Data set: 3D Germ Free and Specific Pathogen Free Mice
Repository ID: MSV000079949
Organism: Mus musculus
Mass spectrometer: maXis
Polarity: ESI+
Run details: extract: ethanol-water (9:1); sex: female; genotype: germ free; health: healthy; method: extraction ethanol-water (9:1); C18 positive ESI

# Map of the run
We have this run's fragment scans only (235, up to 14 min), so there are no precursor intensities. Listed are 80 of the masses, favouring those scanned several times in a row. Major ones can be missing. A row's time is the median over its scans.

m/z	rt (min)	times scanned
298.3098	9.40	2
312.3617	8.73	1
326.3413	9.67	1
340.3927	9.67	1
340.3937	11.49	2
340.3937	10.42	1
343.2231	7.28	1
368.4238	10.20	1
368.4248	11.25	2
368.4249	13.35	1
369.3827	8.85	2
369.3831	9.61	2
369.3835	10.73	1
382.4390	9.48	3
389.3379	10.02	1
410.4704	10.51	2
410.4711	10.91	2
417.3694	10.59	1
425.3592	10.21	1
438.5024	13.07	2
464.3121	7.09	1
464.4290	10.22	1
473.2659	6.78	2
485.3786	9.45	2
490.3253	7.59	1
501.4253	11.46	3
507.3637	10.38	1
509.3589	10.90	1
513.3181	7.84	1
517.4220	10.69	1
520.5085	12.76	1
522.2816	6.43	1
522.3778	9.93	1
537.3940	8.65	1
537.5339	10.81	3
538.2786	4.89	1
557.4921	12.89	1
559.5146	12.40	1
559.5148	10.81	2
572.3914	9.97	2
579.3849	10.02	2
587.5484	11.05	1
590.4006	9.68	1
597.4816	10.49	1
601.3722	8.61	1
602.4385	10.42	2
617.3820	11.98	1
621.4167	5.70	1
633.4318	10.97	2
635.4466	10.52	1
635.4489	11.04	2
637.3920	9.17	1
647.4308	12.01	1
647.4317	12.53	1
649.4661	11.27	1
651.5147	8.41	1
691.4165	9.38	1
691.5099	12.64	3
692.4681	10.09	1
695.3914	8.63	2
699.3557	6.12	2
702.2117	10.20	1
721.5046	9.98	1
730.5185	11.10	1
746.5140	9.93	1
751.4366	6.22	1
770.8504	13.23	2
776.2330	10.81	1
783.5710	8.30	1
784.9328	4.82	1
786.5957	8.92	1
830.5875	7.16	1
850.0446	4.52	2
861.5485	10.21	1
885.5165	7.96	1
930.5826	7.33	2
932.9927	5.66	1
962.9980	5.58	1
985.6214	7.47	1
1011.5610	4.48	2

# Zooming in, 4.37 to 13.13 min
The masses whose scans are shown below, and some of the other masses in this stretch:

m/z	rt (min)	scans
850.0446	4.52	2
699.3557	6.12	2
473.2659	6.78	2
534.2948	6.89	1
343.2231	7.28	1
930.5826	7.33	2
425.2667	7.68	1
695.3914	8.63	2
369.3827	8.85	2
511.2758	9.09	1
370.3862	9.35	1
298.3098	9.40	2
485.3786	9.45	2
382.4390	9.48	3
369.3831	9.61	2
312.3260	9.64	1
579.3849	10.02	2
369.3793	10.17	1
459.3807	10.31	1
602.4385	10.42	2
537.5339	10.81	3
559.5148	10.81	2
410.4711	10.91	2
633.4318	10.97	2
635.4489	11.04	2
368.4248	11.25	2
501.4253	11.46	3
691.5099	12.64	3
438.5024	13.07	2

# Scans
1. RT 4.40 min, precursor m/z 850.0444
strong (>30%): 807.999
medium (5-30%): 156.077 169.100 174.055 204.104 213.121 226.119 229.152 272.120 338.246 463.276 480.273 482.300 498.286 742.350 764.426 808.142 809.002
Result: Precursor loses C3H6 to 807.999. Formula: undetermined. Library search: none.

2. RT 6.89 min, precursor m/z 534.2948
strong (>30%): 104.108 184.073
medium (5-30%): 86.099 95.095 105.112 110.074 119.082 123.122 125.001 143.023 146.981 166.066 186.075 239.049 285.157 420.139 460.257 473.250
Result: Small ions: 166.066 C12H8N+. Formula: undetermined. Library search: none.

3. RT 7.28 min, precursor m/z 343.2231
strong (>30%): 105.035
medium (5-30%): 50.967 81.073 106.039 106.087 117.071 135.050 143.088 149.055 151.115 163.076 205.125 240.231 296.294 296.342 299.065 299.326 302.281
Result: Small ions: 117.071 C9H9+, 106.087 C4H12NO2+. Formula: undetermined. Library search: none.

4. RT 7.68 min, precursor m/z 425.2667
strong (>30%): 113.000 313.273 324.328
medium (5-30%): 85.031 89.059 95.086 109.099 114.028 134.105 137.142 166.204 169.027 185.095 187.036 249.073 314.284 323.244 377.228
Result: Tentatively CCCCCCCCCCCCCCCC(=O)OCC(O)COP(=O)(O)OC or a related isomer (C20H41O7P, [M+H]+).
Fragment ions: 313.273 C19H37O3+; 187.036 C4H12O6P+; 185.095 C13H13O+; 169.027 C4H10O5P+; 113.000 CH6O4P+; 95.086 C7H11+; 89.059 C4H9O2+

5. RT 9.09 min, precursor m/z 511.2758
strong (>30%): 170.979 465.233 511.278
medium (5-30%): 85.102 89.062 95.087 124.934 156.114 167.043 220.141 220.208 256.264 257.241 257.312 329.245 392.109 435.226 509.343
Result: Precursor loses C2H6O to 465.233. Formula: undetermined. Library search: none.

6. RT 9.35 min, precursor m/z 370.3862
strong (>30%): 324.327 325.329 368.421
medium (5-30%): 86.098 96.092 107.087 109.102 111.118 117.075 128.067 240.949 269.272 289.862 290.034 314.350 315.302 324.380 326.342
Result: Precursor loses CH2O2 to 324.380. Small ions: 111.118 C8H15+. Formula: undetermined. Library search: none.

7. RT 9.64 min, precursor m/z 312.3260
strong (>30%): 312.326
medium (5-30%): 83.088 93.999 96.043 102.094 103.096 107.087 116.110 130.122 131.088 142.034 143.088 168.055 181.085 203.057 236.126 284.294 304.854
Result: Ion formula probably C20H42NO+.

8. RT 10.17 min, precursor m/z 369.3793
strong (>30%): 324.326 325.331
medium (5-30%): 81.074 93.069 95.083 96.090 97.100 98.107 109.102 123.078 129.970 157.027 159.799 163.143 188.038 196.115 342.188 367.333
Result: Small ions: 163.143 C7H19N2O2+. Formula: undetermined. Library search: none.

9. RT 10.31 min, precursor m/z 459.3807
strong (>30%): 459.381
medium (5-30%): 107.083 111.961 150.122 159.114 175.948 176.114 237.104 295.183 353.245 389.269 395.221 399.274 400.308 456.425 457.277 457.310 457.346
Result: Precursor loses C3H9N to 400.308. Formula: undetermined. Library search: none.

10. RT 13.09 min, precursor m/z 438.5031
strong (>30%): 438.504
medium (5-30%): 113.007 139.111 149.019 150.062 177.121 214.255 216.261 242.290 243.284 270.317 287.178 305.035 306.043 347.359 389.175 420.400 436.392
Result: Ion formula probably C30H64N+.

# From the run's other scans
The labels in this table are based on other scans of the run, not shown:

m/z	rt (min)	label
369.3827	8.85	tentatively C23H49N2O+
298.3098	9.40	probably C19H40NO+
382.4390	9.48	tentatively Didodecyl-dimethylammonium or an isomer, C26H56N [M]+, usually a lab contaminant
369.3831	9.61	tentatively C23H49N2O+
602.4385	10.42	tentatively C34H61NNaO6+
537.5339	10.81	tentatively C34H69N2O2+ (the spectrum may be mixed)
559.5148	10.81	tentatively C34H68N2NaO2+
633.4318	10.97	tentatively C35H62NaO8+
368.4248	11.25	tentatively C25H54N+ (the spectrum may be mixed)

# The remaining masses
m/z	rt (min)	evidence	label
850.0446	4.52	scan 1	unknown
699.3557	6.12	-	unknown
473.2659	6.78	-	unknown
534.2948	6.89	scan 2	unknown
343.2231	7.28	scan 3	unknown
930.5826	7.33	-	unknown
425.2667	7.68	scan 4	tentatively CCCCCCCCCCCCCCCC(=O)OCC(O)COP(=O)(O)OC or an isomer, C20H41O7P [M+H]+
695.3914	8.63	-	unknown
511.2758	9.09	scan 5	unknown
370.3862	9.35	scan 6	unknown
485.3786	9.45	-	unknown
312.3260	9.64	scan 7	tentatively C20H42NO+
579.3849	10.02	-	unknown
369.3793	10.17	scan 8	unknown
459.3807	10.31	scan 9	unknown
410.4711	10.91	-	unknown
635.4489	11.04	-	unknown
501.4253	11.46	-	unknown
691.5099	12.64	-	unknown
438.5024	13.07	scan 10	tentatively C30H64N+